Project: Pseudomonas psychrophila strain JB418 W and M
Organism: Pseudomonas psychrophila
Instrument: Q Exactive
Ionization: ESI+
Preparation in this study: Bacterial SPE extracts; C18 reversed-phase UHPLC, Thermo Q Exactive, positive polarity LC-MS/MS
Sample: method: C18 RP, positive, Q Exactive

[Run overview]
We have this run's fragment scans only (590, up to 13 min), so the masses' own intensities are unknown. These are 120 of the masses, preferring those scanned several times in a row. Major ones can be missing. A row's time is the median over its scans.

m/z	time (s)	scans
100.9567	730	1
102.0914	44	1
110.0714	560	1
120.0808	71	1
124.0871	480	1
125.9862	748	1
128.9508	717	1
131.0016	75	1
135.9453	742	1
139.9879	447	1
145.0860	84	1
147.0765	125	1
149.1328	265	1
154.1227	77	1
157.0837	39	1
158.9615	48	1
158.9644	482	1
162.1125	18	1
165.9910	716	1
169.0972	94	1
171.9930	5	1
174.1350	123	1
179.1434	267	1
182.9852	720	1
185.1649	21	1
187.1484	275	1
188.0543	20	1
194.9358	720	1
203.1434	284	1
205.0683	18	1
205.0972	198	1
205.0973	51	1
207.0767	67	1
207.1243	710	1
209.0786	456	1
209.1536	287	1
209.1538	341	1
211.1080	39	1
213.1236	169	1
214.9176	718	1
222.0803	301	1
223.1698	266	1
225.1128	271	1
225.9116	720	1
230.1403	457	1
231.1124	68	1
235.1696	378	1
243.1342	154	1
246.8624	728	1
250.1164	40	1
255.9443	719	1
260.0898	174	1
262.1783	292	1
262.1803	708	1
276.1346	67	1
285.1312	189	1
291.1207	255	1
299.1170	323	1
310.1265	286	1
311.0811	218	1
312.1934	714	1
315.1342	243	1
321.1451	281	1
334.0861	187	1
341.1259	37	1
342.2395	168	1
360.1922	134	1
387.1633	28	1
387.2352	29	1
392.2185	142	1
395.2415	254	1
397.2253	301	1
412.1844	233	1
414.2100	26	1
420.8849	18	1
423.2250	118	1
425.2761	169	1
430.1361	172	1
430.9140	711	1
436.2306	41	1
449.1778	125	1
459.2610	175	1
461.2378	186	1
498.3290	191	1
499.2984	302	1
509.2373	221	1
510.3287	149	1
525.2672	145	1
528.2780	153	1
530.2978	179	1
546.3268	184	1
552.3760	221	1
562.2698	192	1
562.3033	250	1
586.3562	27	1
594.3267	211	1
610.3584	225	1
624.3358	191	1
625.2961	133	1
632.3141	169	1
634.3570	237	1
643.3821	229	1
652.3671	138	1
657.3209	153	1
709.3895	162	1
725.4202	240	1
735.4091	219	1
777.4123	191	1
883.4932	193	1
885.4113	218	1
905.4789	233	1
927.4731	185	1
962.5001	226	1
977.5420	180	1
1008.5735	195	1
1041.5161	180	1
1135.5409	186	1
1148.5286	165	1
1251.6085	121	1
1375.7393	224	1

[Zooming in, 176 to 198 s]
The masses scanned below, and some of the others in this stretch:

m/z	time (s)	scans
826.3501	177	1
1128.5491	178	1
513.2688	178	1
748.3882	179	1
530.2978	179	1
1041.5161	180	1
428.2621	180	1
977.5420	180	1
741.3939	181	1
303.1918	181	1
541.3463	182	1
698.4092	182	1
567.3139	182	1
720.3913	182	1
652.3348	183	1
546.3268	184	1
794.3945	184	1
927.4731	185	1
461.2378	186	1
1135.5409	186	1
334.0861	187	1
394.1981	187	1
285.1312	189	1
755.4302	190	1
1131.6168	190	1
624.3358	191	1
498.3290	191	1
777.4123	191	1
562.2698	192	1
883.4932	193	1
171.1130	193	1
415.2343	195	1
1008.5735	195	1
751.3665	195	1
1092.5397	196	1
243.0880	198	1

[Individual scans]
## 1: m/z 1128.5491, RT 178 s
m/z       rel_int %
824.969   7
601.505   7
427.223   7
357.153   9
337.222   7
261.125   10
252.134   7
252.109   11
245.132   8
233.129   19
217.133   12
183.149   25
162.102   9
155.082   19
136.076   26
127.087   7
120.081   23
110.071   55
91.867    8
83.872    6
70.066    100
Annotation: Tentatively CCC(C)C(NC(=O)C1CCCN1C(=O)CNC(=O)C1CCCN1C(=O)C(Cc1ccccc1)NC(=O)C1CCCN1C(=O)C(N)Cc1ccc(O)cc1)C(=O)NC(Cc1cnc[nH]1)C(=O)NC(CC(N)=O)C(=O)NC(CO)C(=O)O or a related isomer (C54H73N13O14, [M+H]+). (p = 0.52). Class: Polypeptides.
Assigned peaks: 427.223 C24H31N2O5+ | 337.222 C16H33O7+ | 252.134 C12H18N3O3+ | 233.129 C13H17N2O2+ | 183.149 C10H19N2O+ | 162.102 C9H12N3+ | 155.082 C7H11N2O2+ | 136.076 C8H10NO+ | 127.087 C6H11N2O+ | 120.081 C8H10N+ | 110.071 C5H8N3+ | 70.066 C4H8N+

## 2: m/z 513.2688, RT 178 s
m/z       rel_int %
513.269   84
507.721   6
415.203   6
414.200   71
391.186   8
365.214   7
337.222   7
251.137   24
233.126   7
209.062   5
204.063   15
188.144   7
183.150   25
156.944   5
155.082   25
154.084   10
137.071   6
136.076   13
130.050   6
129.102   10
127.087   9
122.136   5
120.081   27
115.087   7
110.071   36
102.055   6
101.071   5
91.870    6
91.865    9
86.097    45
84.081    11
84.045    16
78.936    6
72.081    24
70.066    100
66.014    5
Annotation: Fragments with one fitting formula: 155.082 C7H11N2O2+, 137.071 C7H9N2O+, 136.076 C8H10NO+, 130.050 C5H8NO3+, 129.102 C6H13N2O+, 127.087 C6H11N2O+, 120.081 C8H10N+, 115.087 C5H11N2O+, 110.071 C5H8N3+, 102.055 C4H8NO2+, 101.071 C4H9N2O+, 86.097 C5H12N+, 84.081 C5H10N+, 84.045 C4H6NO+, 70.066 C4H8N+. Possible markers: 120.081 (phenylalanine immonium), 110.071 (histidine immonium), 86.097 (leucine or isoleucine immonium). No formula scored well. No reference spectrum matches.

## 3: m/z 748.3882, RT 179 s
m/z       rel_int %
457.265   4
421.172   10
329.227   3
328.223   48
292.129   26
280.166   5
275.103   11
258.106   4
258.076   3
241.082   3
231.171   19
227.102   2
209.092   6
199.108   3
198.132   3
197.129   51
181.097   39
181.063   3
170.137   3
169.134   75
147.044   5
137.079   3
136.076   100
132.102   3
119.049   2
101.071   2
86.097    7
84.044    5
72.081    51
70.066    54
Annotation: Tentatively CC(C)CC(NC(=O)C(NC(=O)C1CCCN1C(=O)C(CCC(=O)O)NC(=O)C(CCC(N)=O)NC(=O)C(N)Cc1ccc(O)cc1)C(C)C)C(=O)O or a related isomer (C35H53N7O11, [M+H]+). (p = 0.52). Class: Carboxylic acids and derivatives. This scan alone may not settle the call.
Structure candidates for C35H53N7O11 [M+H]+, most likely first: CC(C)CC(NC(=O)C(NC(=O)C1CCCN1C(=O)C(CCC(=O)O)NC(=O)C(CCC(N)=O)NC(=O)C(N)Cc1ccc(O)cc1)C(C)C)C(=O)O 0.30 | not listed 0.70
Assigned peaks: 421.172 C19H25N4O7+ | 328.223 C16H30N3O4+ | 292.129 C14H18N3O4+ | 280.166 C14H22N3O3+ | 275.103 C14H15N2O4+ | 231.171 C11H23N2O3+ | 209.092 C10H13N2O3+ | 197.129 C10H17N2O2+ | 181.097 C9H13N2O2+ | 169.134 C9H17N2O+ | 147.044 C9H7O2+ | 136.076 C8H10NO+ | 86.097 C5H12N+ | 84.044 C4H6NO+ | 72.081 C4H10N+ | 70.066 C4H8N+

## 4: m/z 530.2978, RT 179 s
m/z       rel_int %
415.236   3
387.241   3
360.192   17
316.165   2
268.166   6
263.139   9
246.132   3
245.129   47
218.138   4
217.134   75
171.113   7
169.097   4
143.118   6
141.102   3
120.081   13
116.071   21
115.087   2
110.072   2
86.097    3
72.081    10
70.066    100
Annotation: Likely formula C27H39N5O6 ([M+H]+, ion C27H40N5O6+). (p = 0.90). Class: Polypeptides.
Assigned peaks: 360.192 C19H26N3O4+ | 268.166 C13H22N3O3+ | 263.139 C14H19N2O3+ | 245.129 C14H17N2O2+ | 217.134 C13H17N2O+ | 171.113 C8H15N2O2+ | 169.097 C8H13N2O2+ | 143.118 C7H15N2O+ | 120.081 C8H10N+ | 116.071 C5H10NO2+ | 72.081 C4H10N+ | 70.066 C4H8N+

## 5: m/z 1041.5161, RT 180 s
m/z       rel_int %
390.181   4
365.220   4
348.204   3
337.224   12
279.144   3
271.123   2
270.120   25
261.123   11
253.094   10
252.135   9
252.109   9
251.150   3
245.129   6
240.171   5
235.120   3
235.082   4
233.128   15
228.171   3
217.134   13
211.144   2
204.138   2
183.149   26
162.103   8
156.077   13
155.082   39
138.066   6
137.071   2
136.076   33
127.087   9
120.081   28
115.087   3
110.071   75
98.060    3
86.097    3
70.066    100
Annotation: Tentatively CCC(C)C(NC(=O)C1CCCN1C(=O)CNC(=O)C1CCCN1C(=O)C(Cc1ccccc1)NC(=O)C1CCCN1C(=O)C(N)Cc1ccc(O)cc1)C(=O)NC(Cc1cnc[nH]1)C(=O)NC(CC(N)=O)C(=O)O or a related isomer (C51H68N12O12, [M+H]+). (p = 0.51). Class: Carboxylic acids and derivatives.
Structure candidates for C51H68N12O12 [M+H]+, most likely first: CCC(C)C(NC(=O)C1CCCN1C(=O)CNC(=O)C1CCCN1C(=O)C(Cc1ccccc1)NC(=O)C1CCCN1C(=O)C(N)Cc1ccc(O)cc1)C(=O)NC(Cc1cnc[nH]1)C(=O)NC(CC(N)=O)C(=O)O 0.11 | not listed 0.89
Assigned peaks: 365.220 C19H25N8+ | 337.224 C17H29N4O3+ | 270.120 C10H16N5O4+ | 261.123 C14H17N2O3+ | 252.135 C12H18N3O3+ | 252.109 C10H14N5O3+ | 245.129 C14H17N2O2+ | 240.171 C12H22N3O2+ | 235.082 C10H11N4O3+ | 233.128 C13H17N2O2+ | 217.134 C13H17N2O+ | 183.149 C10H19N2O+ | 162.103 C9H12N3+ | 156.077 C6H10N3O2+ | 155.082 C7H11N2O2+ | 138.066 C6H8N3O+ | 136.076 C8H10NO+ | 127.087 C6H11N2O+ | 120.081 C8H10N+ | 110.071 C5H8N3+ | 70.066 C4H8N+

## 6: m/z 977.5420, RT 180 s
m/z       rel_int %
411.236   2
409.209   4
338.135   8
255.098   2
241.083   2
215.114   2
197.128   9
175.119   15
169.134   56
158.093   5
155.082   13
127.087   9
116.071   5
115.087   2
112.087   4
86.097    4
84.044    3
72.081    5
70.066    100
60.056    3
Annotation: Tentative composition C44H73N12O13+. (p = 0.56).
Assigned peaks: 338.135 C15H20N3O6+ | 197.128 C10H17N2O2+ | 175.119 C6H15N4O2+ | 169.134 C9H17N2O+ | 158.093 C6H12N3O2+ | 155.082 C7H11N2O2+ | 127.087 C6H11N2O+ | 116.071 C5H10NO2+ | 86.097 C5H12N+ | 72.081 C4H10N+ | 70.066 C4H8N+

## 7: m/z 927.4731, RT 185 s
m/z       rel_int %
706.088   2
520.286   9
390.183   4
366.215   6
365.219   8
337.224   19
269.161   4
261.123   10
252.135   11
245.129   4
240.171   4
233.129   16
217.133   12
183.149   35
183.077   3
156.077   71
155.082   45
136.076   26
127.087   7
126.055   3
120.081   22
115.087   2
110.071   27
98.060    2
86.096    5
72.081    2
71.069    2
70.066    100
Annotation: Tentatively CCC(C)C(NC(=O)C1CCCN1C(=O)CNC(=O)C1CCCN1C(=O)C(Cc1ccccc1)NC(=O)C1CCCN1C(=O)C(N)Cc1ccc(O)cc1)C(=O)NC(Cc1cnc[nH]1)C(=O)O or a related isomer (C47H62N10O10, [M+H]+). (p = 0.52). Class: Carboxylic acids and derivatives.
Structure candidates for C47H62N10O10 [M+H]+, most likely first: CCC(C)C(NC(=O)C1CCCN1C(=O)CNC(=O)C1CCCN1C(=O)C(Cc1ccccc1)NC(=O)C1CCCN1C(=O)C(N)Cc1ccc(O)cc1)C(=O)NC(Cc1cnc[nH]1)C(=O)O 0.36 | not listed 0.64
Assigned peaks: 366.215 C18H24N9+ | 365.219 C18H29N4O4+ | 337.224 C17H29N4O3+ | 269.161 C12H21N4O3+ | 261.123 C14H17N2O3+ | 240.171 C12H22N3O2+ | 233.129 C13H17N2O2+ | 217.133 C13H17N2O+ | 183.149 C10H19N2O+ | 156.077 C6H10N3O2+ | 155.082 C7H11N2O2+ | 136.076 C8H10NO+ | 127.087 C6H11N2O+ | 120.081 C8H10N+ | 110.071 C5H8N3+ | 86.096 C5H12N+ | 70.066 C4H8N+

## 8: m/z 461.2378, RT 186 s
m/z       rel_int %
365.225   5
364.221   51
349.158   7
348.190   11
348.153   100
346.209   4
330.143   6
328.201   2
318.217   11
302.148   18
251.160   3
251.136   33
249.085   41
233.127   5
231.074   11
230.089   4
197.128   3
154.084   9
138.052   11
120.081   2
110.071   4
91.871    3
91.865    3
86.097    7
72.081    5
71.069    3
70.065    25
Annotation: Fragments with one fitting formula: 86.097 C5H12N+, 72.081 C4H10N+, 70.065 C4H8N+. Possible markers: 70.065 (proline immonium). No formula scored well. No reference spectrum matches.

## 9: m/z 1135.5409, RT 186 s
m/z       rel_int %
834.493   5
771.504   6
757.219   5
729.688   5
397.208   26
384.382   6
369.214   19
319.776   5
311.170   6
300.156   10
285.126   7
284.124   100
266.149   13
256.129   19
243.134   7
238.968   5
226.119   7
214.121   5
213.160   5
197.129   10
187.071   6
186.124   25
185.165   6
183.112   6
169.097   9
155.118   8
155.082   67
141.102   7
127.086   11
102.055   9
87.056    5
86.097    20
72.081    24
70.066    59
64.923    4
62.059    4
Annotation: Fragments with one fitting formula: 169.097 C8H13N2O2+, 155.118 C8H15N2O+, 155.082 C7H11N2O2+, 141.102 C7H13N2O+, 127.086 C6H11N2O+, 102.055 C4H8NO2+, 86.097 C5H12N+, 72.081 C4H10N+, 70.066 C4H8N+. Possible markers: 86.097 (leucine or isoleucine immonium), 70.066 (proline immonium). No formula scored well. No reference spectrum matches.

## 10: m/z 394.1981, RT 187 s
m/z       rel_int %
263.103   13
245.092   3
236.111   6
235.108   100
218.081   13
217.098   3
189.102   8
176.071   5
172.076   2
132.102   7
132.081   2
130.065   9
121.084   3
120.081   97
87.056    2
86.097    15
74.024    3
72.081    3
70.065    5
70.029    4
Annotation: Likely formula C19H27N3O6 ([M+H]+, ion C19H28N3O6+). (p = 0.97). Class: Polypeptides.
Assigned peaks: 263.103 C13H15N2O4+ | 235.108 C12H15N2O3+ | 218.081 C12H12NO3+ | 189.102 C11H13N2O+ | 176.071 C10H10NO2+ | 132.102 C6H14NO2+ | 130.065 C9H8N+ | 120.081 C8H10N+ | 86.097 C5H12N+ | 70.065 C4H8N+ | 70.029 C3H4NO+

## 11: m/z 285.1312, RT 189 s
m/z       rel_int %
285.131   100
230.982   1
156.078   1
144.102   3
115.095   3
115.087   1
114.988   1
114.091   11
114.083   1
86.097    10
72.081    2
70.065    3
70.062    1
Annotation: Fragments with one fitting formula: 144.102 C7H14NO2+, 114.091 C6H12NO+, 86.097 C5H12N+, 72.081 C4H10N+, 70.065 C4H8N+. Possible markers: 86.097 (leucine or isoleucine immonium), 70.065 (proline immonium). No formula scored well. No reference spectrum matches.

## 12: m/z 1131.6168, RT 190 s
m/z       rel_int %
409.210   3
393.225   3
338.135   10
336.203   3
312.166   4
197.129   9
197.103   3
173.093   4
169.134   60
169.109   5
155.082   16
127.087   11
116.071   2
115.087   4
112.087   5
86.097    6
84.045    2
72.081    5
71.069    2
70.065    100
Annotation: Tentative composition C51H83N14O15+. (p = 0.57).
Assigned peaks: 338.135 C15H20N3O6+ | 197.129 C10H17N2O2+ | 173.093 C7H13N2O3+ | 169.134 C9H17N2O+ | 169.109 C7H13N4O+ | 155.082 C7H11N2O2+ | 127.087 C6H11N2O+ | 112.087 C5H10N3+ | 86.097 C5H12N+ | 72.081 C4H10N+ | 70.065 C4H8N+

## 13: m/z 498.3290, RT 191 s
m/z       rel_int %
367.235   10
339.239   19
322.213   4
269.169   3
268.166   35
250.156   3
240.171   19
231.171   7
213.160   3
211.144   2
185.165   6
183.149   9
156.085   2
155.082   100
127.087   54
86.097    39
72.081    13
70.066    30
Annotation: Likely formula C24H43N5O6 ([M+H]+, ion C24H44N5O6+). (p = 0.99). Class: Polypeptides.
Assigned peaks: 367.235 C18H31N4O4+ | 339.239 C17H31N4O3+ | 322.213 C17H28N3O3+ | 268.166 C13H22N3O3+ | 240.171 C12H22N3O2+ | 231.171 C11H23N2O3+ | 185.165 C10H21N2O+ | 183.149 C10H19N2O+ | 155.082 C7H11N2O2+ | 127.087 C6H11N2O+ | 86.097 C5H12N+ | 72.081 C4H10N+ | 70.066 C4H8N+

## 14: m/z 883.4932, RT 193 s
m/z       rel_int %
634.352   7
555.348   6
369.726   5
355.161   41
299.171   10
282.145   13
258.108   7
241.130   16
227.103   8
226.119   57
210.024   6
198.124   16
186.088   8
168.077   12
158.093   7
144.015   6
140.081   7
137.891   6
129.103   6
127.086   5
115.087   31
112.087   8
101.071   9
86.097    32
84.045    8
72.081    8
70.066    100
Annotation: Tentative composition C39H67N10O13+. (p = 0.77).
Assigned peaks: 634.352 C25H48N9O10+ | 282.145 C13H20N3O4+ | 241.130 C10H17N4O3+ | 227.103 C10H15N2O4+ | 226.119 C10H16N3O3+ | 210.024 C5H8NO8+ | 198.124 C9H16N3O2+ | 186.088 C7H12N3O3+ | 168.077 C7H10N3O2+ | 158.093 C6H12N3O2+ | 140.081 C6H10N3O+ | 129.103 C6H13N2O+ | 115.087 C5H11N2O+ | 112.087 C5H10N3+ | 101.071 C4H9N2O+ | 86.097 C5H12N+ | 84.045 C4H6NO+ | 72.081 C4H10N+ | 70.066 C4H8N+

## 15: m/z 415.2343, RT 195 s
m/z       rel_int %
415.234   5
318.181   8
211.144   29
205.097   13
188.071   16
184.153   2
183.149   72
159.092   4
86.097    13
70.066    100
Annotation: Likely formula C22H30N4O4 ([M+H]+, ion C22H31N4O4+). (p = 1.00).
Structure candidates for C22H30N4O4 [M+H]+, most likely first: CC(C)CC(NC(=O)C1CCCN1)C(=O)NC(Cc1c[nH]c2ccccc12)C(=O)O 0.23 | CCC(C)C(NC(=O)C1CCCN1)C(=O)NC(Cc1c[nH]c2ccccc12)C(=O)O 0.10 | not listed 0.67
Assigned peaks: 415.234 precursor | 318.181 C17H24N3O3+ (loss of C5H7NO) | 211.144 C11H19N2O2+ | 205.097 C11H13N2O2+ | 188.071 C11H10NO2+ | 183.149 C10H19N2O+ | 159.092 C10H11N2+ | 86.097 C5H12N+ | 70.066 C4H8N+

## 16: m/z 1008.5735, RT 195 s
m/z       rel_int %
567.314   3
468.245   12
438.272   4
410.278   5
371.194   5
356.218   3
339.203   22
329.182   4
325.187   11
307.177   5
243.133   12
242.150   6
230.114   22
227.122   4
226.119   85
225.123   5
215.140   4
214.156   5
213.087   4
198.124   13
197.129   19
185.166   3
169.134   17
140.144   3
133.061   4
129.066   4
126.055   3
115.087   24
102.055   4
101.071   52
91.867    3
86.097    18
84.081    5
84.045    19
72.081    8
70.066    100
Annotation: Likely formula C46H77N11O14 ([M+H]+, ion C46H78N11O14+). (p = 0.88).
Structure candidates for C46H77N11O14 [M+H]+, most likely first: CCC(C)C(NC(=O)C(CCC(=O)O)NC(=O)C(CC(C)C)NC(=O)C(CCC(N)=O)NC(=O)C1CCCN1C(=O)C(N)C(C)C)C(=O)NC(C(=O)N1CCCC1C(=O)NC(CC(N)=O)C(=O)O)C(C)C 0.27 | not listed 0.73
Assigned peaks: 410.278 C21H32N9+ | 371.194 C17H23N8O2+ | 307.177 C15H23N4O3+ | 243.133 C11H19N2O4+ | 242.150 C11H20N3O3+ | 230.114 C9H16N3O4+ | 226.119 C10H16N3O3+ | 225.123 C11H17N2O3+ | 214.156 C10H20N3O2+ | 213.087 C9H13N2O4+ | 198.124 C9H16N3O2+ | 197.129 C10H17N2O2+ | 169.134 C9H17N2O+ | 115.087 C5H11N2O+ | 102.055 C4H8NO2+ | 101.071 C4H9N2O+ | 86.097 C5H12N+ | 84.081 C5H10N+ | 84.045 C4H6NO+ | 72.081 C4H10N+ | 70.066 C4H8N+

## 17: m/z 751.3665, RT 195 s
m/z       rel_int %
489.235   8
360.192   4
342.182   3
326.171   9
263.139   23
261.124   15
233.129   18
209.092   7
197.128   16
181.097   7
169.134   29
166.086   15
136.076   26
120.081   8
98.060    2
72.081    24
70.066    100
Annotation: Tentatively CC(C)C(NC(=O)C1CCCN1C(=O)C(N)Cc1ccc(O)cc1)C(=O)NC(CCC(=O)O)C(=O)N1CCCC1C(=O)NC(Cc1ccccc1)C(=O)O or a related isomer (C38H50N6O10, [M+H]+). (p = 0.63). Class: Carboxylic acids and derivatives.
Assigned peaks: 489.235 C24H33N4O7+ | 326.171 C15H24N3O5+ | 263.139 C14H19N2O3+ | 261.124 C14H17N2O3+ | 233.129 C13H17N2O2+ | 209.092 C10H13N2O3+ | 197.128 C10H17N2O2+ | 181.097 C9H13N2O2+ | 169.134 C9H17N2O+ | 166.086 C9H12NO2+ | 136.076 C8H10NO+ | 120.081 C8H10N+ | 72.081 C4H10N+ | 70.066 C4H8N+

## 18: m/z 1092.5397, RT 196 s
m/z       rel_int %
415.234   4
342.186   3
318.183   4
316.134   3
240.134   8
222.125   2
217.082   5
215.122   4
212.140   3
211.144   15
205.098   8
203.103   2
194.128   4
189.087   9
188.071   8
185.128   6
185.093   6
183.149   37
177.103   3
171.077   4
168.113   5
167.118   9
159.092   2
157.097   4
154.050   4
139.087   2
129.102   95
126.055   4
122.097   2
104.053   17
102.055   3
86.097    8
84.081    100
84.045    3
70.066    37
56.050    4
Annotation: Tentative composition C49H78N11O15S+. (p = 0.55).
Assigned peaks: 240.134 C11H18N3O3+ | 194.128 C10H16N3O+ | 189.087 C7H13N2O4+ | 185.128 C9H17N2O2+ | 183.149 C10H19N2O+ | 168.113 C8H14N3O+ | 167.118 C9H15N2O+ | 129.102 C6H13N2O+ | 104.053 C4H10NS+ | 86.097 C5H12N+ | 84.081 C5H10N+ | 70.066 C4H8N+

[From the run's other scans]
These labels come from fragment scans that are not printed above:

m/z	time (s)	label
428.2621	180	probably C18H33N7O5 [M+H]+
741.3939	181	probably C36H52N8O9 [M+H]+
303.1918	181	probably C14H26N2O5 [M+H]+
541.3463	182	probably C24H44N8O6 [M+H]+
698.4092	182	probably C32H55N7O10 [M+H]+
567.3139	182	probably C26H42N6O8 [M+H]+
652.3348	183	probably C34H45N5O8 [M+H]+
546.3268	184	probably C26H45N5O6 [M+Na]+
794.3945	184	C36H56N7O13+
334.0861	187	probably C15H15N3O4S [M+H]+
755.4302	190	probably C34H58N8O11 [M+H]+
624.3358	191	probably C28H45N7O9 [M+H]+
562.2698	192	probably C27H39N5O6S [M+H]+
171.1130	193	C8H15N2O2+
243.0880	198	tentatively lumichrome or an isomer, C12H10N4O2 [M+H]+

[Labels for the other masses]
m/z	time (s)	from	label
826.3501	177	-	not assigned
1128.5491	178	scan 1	tentatively CCC(C)C(NC(=O)C1CCCN1C(=O)CNC(=O)C1CCCN1C(=O)C(Cc1ccccc1)NC(=O)C1CCCN1C(=O)C(N)Cc1ccc(O)cc1)C(=O)NC(Cc1cnc[nH]1)C(=O)NC(CC(N)=O)C(=O)NC(CO)C(=O)O or an isomer, C54H73N13O14 [M+H]+
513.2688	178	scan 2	not assigned
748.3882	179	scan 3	tentatively CC(C)CC(NC(=O)C(NC(=O)C1CCCN1C(=O)C(CCC(=O)O)NC(=O)C(CCC(N)=O)NC(=O)C(N)Cc1ccc(O)cc1)C(C)C)C(=O)O or an isomer, C35H53N7O11 [M+H]+
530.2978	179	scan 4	probably C27H39N5O6 [M+H]+
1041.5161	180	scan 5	tentatively CCC(C)C(NC(=O)C1CCCN1C(=O)CNC(=O)C1CCCN1C(=O)C(Cc1ccccc1)NC(=O)C1CCCN1C(=O)C(N)Cc1ccc(O)cc1)C(=O)NC(Cc1cnc[nH]1)C(=O)NC(CC(N)=O)C(=O)O or an isomer, C51H68N12O12 [M+H]+
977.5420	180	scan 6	tentatively C44H73N12O13+
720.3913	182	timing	probably [M+Na]+ of the molecule that gives 698.4092 (C32H55N7O10)
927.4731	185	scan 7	tentatively CCC(C)C(NC(=O)C1CCCN1C(=O)CNC(=O)C1CCCN1C(=O)C(Cc1ccccc1)NC(=O)C1CCCN1C(=O)C(N)Cc1ccc(O)cc1)C(=O)NC(Cc1cnc[nH]1)C(=O)O or an isomer, C47H62N10O10 [M+H]+
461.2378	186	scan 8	not assigned
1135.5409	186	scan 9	not assigned
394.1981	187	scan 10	probably C19H27N3O6 [M+H]+
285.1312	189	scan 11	not assigned
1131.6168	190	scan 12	tentatively C51H83N14O15+
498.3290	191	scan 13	probably C24H43N5O6 [M+H]+
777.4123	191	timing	probably [M+Na]+ of the molecule that gives 755.4302 (C34H58N8O11)
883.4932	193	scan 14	tentatively C39H67N10O13+
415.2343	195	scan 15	probably C22H30N4O4 [M+H]+
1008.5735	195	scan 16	probably C46H77N11O14 [M+H]+
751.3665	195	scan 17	tentatively CC(C)C(NC(=O)C1CCCN1C(=O)C(N)Cc1ccc(O)cc1)C(=O)NC(CCC(=O)O)C(=O)N1CCCC1C(=O)NC(Cc1ccccc1)C(=O)O or an isomer, C38H50N6O10 [M+H]+
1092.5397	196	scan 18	tentatively C49H78N11O15S+

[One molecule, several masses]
- At 182 s, 2 masses probably come from one molecule, C32H55N7O10: 698.4092 [M+H]+ and 720.3913 [M+Na]+.
- At 190 s, 2 masses probably come from one molecule, C34H58N8O11: 755.4302 [M+H]+ and 777.4123 [M+Na]+.